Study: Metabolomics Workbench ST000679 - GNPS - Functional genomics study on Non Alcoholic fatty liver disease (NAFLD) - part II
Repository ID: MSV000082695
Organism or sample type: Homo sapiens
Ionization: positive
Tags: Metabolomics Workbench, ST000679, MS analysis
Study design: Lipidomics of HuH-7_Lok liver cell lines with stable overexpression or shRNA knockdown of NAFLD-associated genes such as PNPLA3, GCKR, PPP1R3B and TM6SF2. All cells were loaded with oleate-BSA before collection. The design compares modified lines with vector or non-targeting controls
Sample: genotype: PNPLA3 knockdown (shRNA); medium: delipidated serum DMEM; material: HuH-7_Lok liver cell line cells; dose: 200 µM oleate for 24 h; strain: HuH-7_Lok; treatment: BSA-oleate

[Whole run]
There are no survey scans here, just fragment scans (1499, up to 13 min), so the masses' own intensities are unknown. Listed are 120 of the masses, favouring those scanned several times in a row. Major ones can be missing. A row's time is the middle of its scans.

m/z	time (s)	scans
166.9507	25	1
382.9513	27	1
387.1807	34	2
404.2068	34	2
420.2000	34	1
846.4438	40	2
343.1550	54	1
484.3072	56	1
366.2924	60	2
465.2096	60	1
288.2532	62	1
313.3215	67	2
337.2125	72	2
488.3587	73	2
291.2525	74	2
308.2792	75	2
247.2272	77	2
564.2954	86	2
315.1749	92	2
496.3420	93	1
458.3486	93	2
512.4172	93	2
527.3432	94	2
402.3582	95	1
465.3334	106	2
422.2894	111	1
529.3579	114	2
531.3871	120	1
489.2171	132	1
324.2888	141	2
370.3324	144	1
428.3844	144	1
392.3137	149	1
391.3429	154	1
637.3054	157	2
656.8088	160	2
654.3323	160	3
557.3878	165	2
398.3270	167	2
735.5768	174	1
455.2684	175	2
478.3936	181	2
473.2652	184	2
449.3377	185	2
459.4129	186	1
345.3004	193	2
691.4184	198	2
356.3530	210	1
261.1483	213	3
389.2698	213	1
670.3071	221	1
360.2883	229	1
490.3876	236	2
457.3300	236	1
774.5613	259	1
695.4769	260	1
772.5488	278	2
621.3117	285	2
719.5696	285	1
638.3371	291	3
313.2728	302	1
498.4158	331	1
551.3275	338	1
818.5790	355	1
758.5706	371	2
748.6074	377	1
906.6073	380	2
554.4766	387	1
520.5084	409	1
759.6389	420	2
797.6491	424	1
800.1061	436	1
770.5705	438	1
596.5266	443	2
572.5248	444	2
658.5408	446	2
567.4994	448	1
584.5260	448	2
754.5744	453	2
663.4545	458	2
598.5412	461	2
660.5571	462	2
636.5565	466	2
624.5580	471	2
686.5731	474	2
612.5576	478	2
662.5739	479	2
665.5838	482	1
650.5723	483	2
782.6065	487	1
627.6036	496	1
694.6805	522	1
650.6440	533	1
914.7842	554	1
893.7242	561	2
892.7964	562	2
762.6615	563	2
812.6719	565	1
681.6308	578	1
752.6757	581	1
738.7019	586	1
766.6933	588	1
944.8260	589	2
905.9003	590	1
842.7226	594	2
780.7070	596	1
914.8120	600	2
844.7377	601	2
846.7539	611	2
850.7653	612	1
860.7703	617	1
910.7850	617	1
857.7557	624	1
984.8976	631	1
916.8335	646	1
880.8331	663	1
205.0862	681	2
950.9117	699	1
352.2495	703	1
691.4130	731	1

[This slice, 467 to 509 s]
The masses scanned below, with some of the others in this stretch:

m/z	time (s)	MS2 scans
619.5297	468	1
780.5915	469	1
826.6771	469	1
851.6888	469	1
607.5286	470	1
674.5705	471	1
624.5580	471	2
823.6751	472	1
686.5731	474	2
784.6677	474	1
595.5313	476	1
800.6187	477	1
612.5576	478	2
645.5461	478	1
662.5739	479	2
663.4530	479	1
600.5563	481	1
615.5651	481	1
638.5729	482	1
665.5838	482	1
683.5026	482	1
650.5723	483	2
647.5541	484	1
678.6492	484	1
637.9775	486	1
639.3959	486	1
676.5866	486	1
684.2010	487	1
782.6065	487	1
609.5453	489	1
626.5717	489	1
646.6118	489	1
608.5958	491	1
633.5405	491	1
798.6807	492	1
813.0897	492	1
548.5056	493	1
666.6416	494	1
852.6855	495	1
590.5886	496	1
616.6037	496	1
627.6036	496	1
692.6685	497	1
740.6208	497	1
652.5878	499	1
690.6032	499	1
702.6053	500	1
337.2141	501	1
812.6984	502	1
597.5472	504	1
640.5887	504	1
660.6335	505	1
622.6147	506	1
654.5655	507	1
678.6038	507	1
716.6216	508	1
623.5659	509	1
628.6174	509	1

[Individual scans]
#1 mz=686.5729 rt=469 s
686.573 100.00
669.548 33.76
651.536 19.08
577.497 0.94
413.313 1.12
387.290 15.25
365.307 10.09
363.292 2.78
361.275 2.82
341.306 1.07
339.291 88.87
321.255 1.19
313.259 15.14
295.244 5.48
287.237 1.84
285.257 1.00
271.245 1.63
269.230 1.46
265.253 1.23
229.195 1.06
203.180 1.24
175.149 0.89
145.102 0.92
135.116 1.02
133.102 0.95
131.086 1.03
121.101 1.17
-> Fragments are those of a diacylglycerol. Mass fits DG 18:1_22:5, C43H72O5, as [M+NH4]+.
Fragment ions: 686.573 = C43H76NO5+ precursor; 669.548 = C43H73O5+; 651.536 = C43H71O4+; 387.290 = C25H39O3+; 365.307 = C23H41O3+; 339.291 = C21H39O3+; 295.244 = C22H31+

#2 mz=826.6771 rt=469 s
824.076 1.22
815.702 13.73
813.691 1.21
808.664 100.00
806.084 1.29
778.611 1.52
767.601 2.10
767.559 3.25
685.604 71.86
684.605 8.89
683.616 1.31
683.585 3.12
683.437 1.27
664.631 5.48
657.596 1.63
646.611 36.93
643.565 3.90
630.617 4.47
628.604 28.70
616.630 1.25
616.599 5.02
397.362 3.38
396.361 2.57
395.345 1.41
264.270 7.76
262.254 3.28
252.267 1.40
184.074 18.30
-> Ion C48H92NO9+, likely [M+H]+ of C48H91NO9; structure open. (p = 0.92).
Fragment ions: 808.664 = C48H90NO8+; 646.611 = C42H80NO3+; 630.617 = C42H80NO2+; 628.604 = C42H78NO2+; 264.270 = C18H34N+

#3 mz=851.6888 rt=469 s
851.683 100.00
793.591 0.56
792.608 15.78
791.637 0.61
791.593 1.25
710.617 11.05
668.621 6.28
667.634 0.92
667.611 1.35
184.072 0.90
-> Likely the lipid SM 43:2;O2 (C48H95N2O6P, [M+Na]+). What was isolated is the M+2 isotope of that ion. (p = 0.81)

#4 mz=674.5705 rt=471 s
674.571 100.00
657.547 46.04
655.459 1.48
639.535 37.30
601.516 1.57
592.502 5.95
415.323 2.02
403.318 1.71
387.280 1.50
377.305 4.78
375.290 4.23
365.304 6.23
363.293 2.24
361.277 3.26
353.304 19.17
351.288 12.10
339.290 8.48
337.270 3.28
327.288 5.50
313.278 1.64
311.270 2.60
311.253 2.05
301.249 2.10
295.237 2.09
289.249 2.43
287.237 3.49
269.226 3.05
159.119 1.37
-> Ion C42H76NO5+, likely [M+NH4]+ of C42H72O5; structure open. (p = 0.96).
Fragment ions: 674.571 = C42H76NO5+ precursor; 657.547 = C42H73O5+; 639.535 = C42H71O4+; 415.323 = C27H43O3+; 377.305 = C24H41O3+; 375.290 = C24H39O3+; 365.304 = C23H41O3+; 353.304 = C22H41O3+; 351.288 = C22H39O3+; 339.290 = C21H39O3+; 327.288 = C20H39O3+; 287.237 = C20H31O+; 269.226 = C20H29+

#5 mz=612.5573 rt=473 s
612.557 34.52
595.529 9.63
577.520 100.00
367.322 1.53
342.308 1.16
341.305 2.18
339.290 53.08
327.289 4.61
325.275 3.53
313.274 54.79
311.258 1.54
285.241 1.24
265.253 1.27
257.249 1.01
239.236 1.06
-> DG 16:0_18:1, C37H70O5, [M+NH4]+; diacylglycerol by its class-specific fragments. Chain lengths come from the fragments; sn-positions and double-bond positions are open.
Fragment ions: 612.557 = C37H74NO5+ precursor; 595.529 = C37H71O5+; 577.520 = C37H69O4+; 339.290 = C21H39O3+; 327.289 = C20H39O3+; 313.274 = C19H37O3+

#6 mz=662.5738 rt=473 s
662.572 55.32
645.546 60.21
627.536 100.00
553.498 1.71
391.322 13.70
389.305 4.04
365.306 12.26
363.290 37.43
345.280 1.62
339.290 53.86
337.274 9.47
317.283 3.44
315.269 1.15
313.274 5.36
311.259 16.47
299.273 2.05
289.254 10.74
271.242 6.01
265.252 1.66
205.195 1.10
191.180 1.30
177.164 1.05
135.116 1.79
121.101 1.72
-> Lipid: DG 38:4 (C41H72O5, [M+NH4]+).
Fragment ions: 662.572 = C41H76NO5+ precursor; 645.546 = C41H73O5+; 627.536 = C41H71O4+; 391.322 = C25H43O3+; 389.305 = C25H41O3+; 365.306 = C23H41O3+; 363.290 = C23H39O3+; 339.290 = C21H39O3+; 337.274 = C21H37O3+; 313.274 = C19H37O3+; 311.259 = C19H35O3+; 289.254 = C20H33O+; 271.242 = C20H31+

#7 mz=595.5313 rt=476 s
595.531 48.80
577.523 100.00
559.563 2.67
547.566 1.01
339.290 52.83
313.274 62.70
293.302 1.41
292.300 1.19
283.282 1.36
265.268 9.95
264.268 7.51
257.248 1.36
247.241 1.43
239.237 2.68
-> Appears at about the same time as scan 5, and together they fit one molecule, C37H70O5, as [M+NH4]+ there and [M+H]+ here. That would make the ion C37H71O5+.
Fragment ions: 595.531 = C37H71O5+ precursor; 577.523 = C37H69O4+; 339.290 = C21H39O3+; 313.274 = C19H37O3+

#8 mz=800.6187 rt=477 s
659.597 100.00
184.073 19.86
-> Composition C45H87NO8P+; not identified further. (p = 1.00). Likely class: Glycerophospholipids.
Fragment ions: 659.597 = C43H79O4+; 184.073 = C5H15NO4P+

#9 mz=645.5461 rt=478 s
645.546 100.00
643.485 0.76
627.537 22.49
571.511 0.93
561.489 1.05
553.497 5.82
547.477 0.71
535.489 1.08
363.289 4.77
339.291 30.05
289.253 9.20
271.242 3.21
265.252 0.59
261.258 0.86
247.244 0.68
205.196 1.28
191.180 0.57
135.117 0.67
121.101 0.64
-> Comes out with scan 6, and the two masses fit one molecule, C41H72O5, as [M+NH4]+ there and [M+H]+ here. So this ion is probably C41H73O5+.
Fragment ions: 645.546 = C41H73O5+ precursor; 627.537 = C41H71O4+; 553.497 = C38H65O2+; 363.289 = C23H39O3+; 339.291 = C21H39O3+; 289.253 = C20H33O+; 271.242 = C20H31+; 205.196 = C15H25+

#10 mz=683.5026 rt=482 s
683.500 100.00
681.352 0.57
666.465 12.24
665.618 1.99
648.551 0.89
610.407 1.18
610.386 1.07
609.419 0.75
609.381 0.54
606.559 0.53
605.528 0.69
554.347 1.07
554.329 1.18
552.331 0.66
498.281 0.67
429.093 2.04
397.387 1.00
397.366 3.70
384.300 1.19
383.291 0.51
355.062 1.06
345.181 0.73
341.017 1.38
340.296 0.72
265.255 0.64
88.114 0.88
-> Comes out with scan 6, and the two masses fit one molecule, C41H72O5, as [M+NH4]+ there and [M+K]+ here. The ion is then C41H72KO5+.

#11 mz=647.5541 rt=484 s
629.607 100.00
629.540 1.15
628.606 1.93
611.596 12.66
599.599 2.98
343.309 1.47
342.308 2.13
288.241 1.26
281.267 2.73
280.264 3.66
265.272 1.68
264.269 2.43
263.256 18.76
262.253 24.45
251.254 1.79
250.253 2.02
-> Tentative composition C41H73O5+. What was isolated is the M+2 isotope of that ion.

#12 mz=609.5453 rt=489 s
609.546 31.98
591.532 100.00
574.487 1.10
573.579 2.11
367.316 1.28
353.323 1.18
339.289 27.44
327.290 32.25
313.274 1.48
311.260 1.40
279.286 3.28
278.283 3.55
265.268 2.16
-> Ion C38H73O5+, likely [M+H]+ of C38H72O5; structure open. (p = 0.99). Likely class: Glycerolipids.
Fragment ions: 609.546 = C38H73O5+ precursor; 591.532 = C38H71O4+; 339.289 = C21H39O3+; 327.290 = C20H39O3+

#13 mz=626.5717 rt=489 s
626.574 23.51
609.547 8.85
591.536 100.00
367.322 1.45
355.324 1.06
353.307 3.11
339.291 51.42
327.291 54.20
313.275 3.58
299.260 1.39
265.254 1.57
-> Elutes with scan 12, and together they fit one molecule, C38H72O5, as [M+H]+ there and [M+NH4]+ here. Fragments are those of a diacylglycerol. Mass fits DG 17:0_18:1, C38H72O5, as [M+NH4]+.
Fragment ions: 626.574 = C38H76NO5+ precursor; 609.547 = C38H73O5+; 591.536 = C38H71O4+; 339.291 = C21H39O3+; 327.291 = C20H39O3+

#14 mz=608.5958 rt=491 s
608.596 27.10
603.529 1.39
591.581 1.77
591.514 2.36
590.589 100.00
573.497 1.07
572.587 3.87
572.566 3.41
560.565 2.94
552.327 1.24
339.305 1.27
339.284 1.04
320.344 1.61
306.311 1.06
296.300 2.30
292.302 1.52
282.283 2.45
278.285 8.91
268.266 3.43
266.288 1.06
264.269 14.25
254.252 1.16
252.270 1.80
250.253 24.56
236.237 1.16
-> Ion C39H78NO3+, likely [M+H]+ of C39H77NO3; structure open. (p = 0.96). Likely class: Sphingolipids.
Fragment ions: 608.596 = C39H78NO3+ precursor; 590.589 = C39H76NO2+; 278.285 = C19H36N+; 264.269 = C18H34N+; 250.253 = C17H32N+

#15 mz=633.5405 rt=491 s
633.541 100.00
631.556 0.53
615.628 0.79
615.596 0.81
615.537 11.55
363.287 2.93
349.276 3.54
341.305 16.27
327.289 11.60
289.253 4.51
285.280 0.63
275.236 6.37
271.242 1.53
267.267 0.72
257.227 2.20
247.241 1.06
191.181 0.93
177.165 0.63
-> Ion C40H73O5+, likely [M+H]+ of C40H72O5; structure open. (p = 0.96). Likely class: Glycerolipids.
Fragment ions: 633.541 = C40H73O5+ precursor; 615.537 = C40H71O4+; 349.276 = C22H37O3+; 341.305 = C21H41O3+; 327.289 = C20H39O3+; 289.253 = C20H33O+; 275.236 = C19H31O+; 271.242 = C20H31+; 267.267 = C18H35O+; 257.227 = C19H29+; 191.181 = C14H23+

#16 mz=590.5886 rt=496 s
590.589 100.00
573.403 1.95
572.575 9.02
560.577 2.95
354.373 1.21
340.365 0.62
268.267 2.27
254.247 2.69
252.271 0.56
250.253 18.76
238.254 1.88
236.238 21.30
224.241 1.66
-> Elutes with scan 14, and together they fit one molecule, C39H77NO3, as [M+H]+ there and [M+H-H2O]+ here. The ion is then C39H76NO2+.
Fragment ions: 590.589 = C39H76NO2+ precursor; 572.575 = C39H74NO+; 560.577 = C38H74NO+; 354.373 = C23H48NO+; 254.247 = C16H32NO+; 250.253 = C17H32N+; 238.254 = C16H32N+; 236.238 = C16H30N+

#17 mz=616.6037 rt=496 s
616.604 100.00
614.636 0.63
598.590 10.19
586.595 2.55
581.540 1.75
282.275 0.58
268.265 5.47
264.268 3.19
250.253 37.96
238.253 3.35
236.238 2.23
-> Composition C41H78NO2+; not identified further. (p = 1.00). Likely class: Sphingolipids.
Fragment ions: 616.604 = C41H78NO2+ precursor; 598.590 = C41H76NO+; 586.595 = C40H76NO+; 268.265 = C17H34NO+; 264.268 = C18H34N+; 250.253 = C17H32N+; 238.253 = C16H32N+; 236.238 = C16H30N+

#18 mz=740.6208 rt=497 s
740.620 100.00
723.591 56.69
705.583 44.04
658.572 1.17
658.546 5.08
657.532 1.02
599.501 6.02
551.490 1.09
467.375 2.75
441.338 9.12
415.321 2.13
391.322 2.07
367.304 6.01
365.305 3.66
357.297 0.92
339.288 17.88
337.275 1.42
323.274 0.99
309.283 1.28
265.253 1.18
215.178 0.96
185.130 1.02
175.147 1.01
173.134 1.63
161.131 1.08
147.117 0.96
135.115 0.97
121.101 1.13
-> diacylglycerol; DG 18:1_26:6; C47H78O5; [M+NH4]+. Chain lengths come from the fragments; sn-positions and double-bond positions are open.
Fragment ions: 740.620 = C47H82NO5+ precursor; 723.591 = C47H79O5+; 705.583 = C47H77O4+; 599.501 = C39H67O4+; 467.375 = C28H51O5+; 441.338 = C29H45O3+; 365.305 = C23H41O3+; 339.288 = C21H39O3+

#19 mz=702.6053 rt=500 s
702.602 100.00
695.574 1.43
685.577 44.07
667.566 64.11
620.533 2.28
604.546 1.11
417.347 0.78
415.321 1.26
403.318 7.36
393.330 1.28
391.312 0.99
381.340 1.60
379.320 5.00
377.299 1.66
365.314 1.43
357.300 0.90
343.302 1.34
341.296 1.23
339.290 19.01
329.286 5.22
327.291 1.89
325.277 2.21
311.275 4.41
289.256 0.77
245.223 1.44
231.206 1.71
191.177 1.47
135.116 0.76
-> The fragments point to diacylglycerol: DG 18:1_23:4, C44H76O5, [M+NH4]+. Double-bond positions are not determined.
Fragment ions: 702.602 = C44H80NO5+ precursor; 685.577 = C44H77O5+; 667.566 = C44H75O4+; 379.320 = C24H43O3+; 339.290 = C21H39O3+; 329.286 = C23H37O+; 311.275 = C23H35+

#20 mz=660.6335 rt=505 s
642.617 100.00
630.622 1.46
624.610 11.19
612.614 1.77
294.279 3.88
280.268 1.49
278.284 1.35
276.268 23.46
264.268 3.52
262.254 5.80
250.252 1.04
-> Mass differences fit 2 H2O to 624.610. Ranked ion formulas (unconfirmed): C43H82NO3+, score 0.44. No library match.

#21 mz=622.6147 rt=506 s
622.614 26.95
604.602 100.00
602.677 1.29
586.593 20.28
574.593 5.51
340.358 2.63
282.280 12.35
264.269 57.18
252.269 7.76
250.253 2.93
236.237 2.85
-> ceramide; Cer 18:1;O2/22:0; C40H79NO3; [M+H]+. Double-bond positions are not determined.
Fragment ions: 622.614 = C40H80NO3+ precursor; 604.602 = C40H78NO2+; 586.593 = C40H76NO+; 574.593 = C39H76NO+; 282.280 = C18H36NO+; 264.269 = C18H34N+; 252.269 = C17H34N+

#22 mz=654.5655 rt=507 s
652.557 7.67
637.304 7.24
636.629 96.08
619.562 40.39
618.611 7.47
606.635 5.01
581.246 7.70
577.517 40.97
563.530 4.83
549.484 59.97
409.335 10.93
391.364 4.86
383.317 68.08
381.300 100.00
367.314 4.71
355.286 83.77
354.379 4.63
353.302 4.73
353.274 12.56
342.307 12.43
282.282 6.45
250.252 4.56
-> Ion C39H76NO6+, likely [M+NH4]+ of C39H72O6; structure open. (p = 0.92). Likely class: Glycerolipids. This scan alone may not settle the call.
Fragment ions: 577.517 = C37H69O4+; 383.317 = C23H43O4+; 381.300 = C23H41O4+; 355.286 = C21H39O4+; 250.252 = C17H32N+

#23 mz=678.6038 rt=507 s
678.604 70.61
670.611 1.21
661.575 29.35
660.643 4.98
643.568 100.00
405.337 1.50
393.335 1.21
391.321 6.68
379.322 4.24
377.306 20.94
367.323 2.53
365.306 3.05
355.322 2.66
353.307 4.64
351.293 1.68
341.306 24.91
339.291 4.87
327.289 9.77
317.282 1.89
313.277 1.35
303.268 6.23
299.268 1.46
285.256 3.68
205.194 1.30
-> Lipid: DG 39:3 (C42H76O5, [M+NH4]+).
Fragment ions: 678.604 = C42H80NO5+ precursor; 661.575 = C42H77O5+; 643.568 = C42H75O4+; 391.321 = C25H43O3+; 379.322 = C24H43O3+; 377.306 = C24H41O3+; 353.307 = C22H41O3+; 341.306 = C21H41O3+; 339.291 = C21H39O3+; 327.289 = C20H39O3+; 303.268 = C21H35O+

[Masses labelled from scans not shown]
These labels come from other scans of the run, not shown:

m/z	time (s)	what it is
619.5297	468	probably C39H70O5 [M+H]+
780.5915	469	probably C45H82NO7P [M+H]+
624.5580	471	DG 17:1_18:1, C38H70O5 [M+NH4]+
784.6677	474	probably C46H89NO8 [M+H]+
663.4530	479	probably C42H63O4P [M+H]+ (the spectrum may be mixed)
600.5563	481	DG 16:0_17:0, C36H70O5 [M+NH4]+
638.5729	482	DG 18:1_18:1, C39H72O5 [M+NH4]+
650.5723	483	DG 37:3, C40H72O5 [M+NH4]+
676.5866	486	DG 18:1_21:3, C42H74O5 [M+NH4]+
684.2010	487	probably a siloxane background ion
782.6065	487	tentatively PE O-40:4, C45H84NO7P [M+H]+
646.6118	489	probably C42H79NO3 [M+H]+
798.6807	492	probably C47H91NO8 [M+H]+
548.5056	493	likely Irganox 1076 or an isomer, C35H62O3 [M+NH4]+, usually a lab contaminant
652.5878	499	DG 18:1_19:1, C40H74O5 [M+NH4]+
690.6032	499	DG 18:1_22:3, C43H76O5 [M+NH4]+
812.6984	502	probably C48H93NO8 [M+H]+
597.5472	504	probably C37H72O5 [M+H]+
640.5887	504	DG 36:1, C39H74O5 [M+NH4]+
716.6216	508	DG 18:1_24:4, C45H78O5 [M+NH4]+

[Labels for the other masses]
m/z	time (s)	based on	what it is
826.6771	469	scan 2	probably C48H91NO9 [M+H]+
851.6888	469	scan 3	perhaps an isotope peak of C48H95N2NaO6P+
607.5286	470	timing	probably [M+H]+ of the molecule that gives 624.5580 (DG 17:1_18:1)
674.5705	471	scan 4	probably C42H72O5 [M+NH4]+
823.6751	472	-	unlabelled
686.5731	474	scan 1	DG 18:1_22:5, C43H72O5 [M+NH4]+
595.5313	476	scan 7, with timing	probably [M+H]+ of the molecule that gives 612.5576 (DG 16:0_18:1)
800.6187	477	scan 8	C45H87NO8P+
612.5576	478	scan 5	DG 16:0_18:1, C37H70O5 [M+NH4]+
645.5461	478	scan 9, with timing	probably [M+H]+ of the molecule that gives 662.5739 (DG 38:4)
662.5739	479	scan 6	DG 38:4, C41H72O5 [M+NH4]+
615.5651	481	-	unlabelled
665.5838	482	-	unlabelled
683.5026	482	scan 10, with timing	probably [M+K]+ of the molecule that gives 662.5739 (DG 38:4)
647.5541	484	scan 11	perhaps an isotope peak of C41H73O5+
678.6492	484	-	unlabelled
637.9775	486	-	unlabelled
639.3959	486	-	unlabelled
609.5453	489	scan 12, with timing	probably [M+H]+ of the molecule that gives 626.5717 (DG 17:0_18:1)
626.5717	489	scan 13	DG 17:0_18:1, C38H72O5 [M+NH4]+
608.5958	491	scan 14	probably C39H77NO3 [M+H]+
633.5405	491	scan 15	probably C40H72O5 [M+H]+
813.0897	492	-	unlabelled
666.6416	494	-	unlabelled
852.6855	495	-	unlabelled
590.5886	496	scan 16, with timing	probably [M+H-H2O]+ of the molecule that gives 608.5958 (C39H77NO3)
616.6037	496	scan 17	C41H78NO2+
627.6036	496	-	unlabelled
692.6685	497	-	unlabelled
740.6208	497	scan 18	DG 18:1_26:6, C47H78O5 [M+NH4]+
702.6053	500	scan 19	DG 18:1_23:4, C44H76O5 [M+NH4]+
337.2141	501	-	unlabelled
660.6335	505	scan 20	unlabelled
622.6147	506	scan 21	Cer 18:1;O2/22:0, C40H79NO3 [M+H]+
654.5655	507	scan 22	probably C39H72O6 [M+NH4]+
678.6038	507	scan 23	DG 39:3, C42H76O5 [M+NH4]+
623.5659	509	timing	probably [M+H]+ of the molecule that gives 640.5887 (DG 36:1)
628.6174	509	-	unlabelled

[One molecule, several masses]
- At 471 s, 2 masses probably come from one molecule, DG 17:1_18:1 (C38H70O5): 624.5580 [M+NH4]+ and 607.5286 [M+H]+.
- At 478 s, 2 masses probably come from one molecule, DG 16:0_18:1 (C37H70O5): 612.5576 [M+NH4]+ and 595.5313 [M+H]+.
- At 479 s, 3 masses probably come from one molecule, DG 38:4 (C41H72O5): 662.5739 [M+NH4]+, 645.5461 [M+H]+ and 683.5026 [M+K]+.
- At 489 s, 2 masses probably come from one molecule, DG 17:0_18:1 (C38H72O5): 626.5717 [M+NH4]+ and 609.5453 [M+H]+.
- At 491 s, 2 masses probably come from one molecule, C39H77NO3: 608.5958 [M+H]+ and 590.5886 [M+H-H2O]+.
- At 504 s, 2 masses probably come from one molecule, DG 36:1 (C39H74O5): 640.5887 [M+NH4]+ and 623.5659 [M+H]+.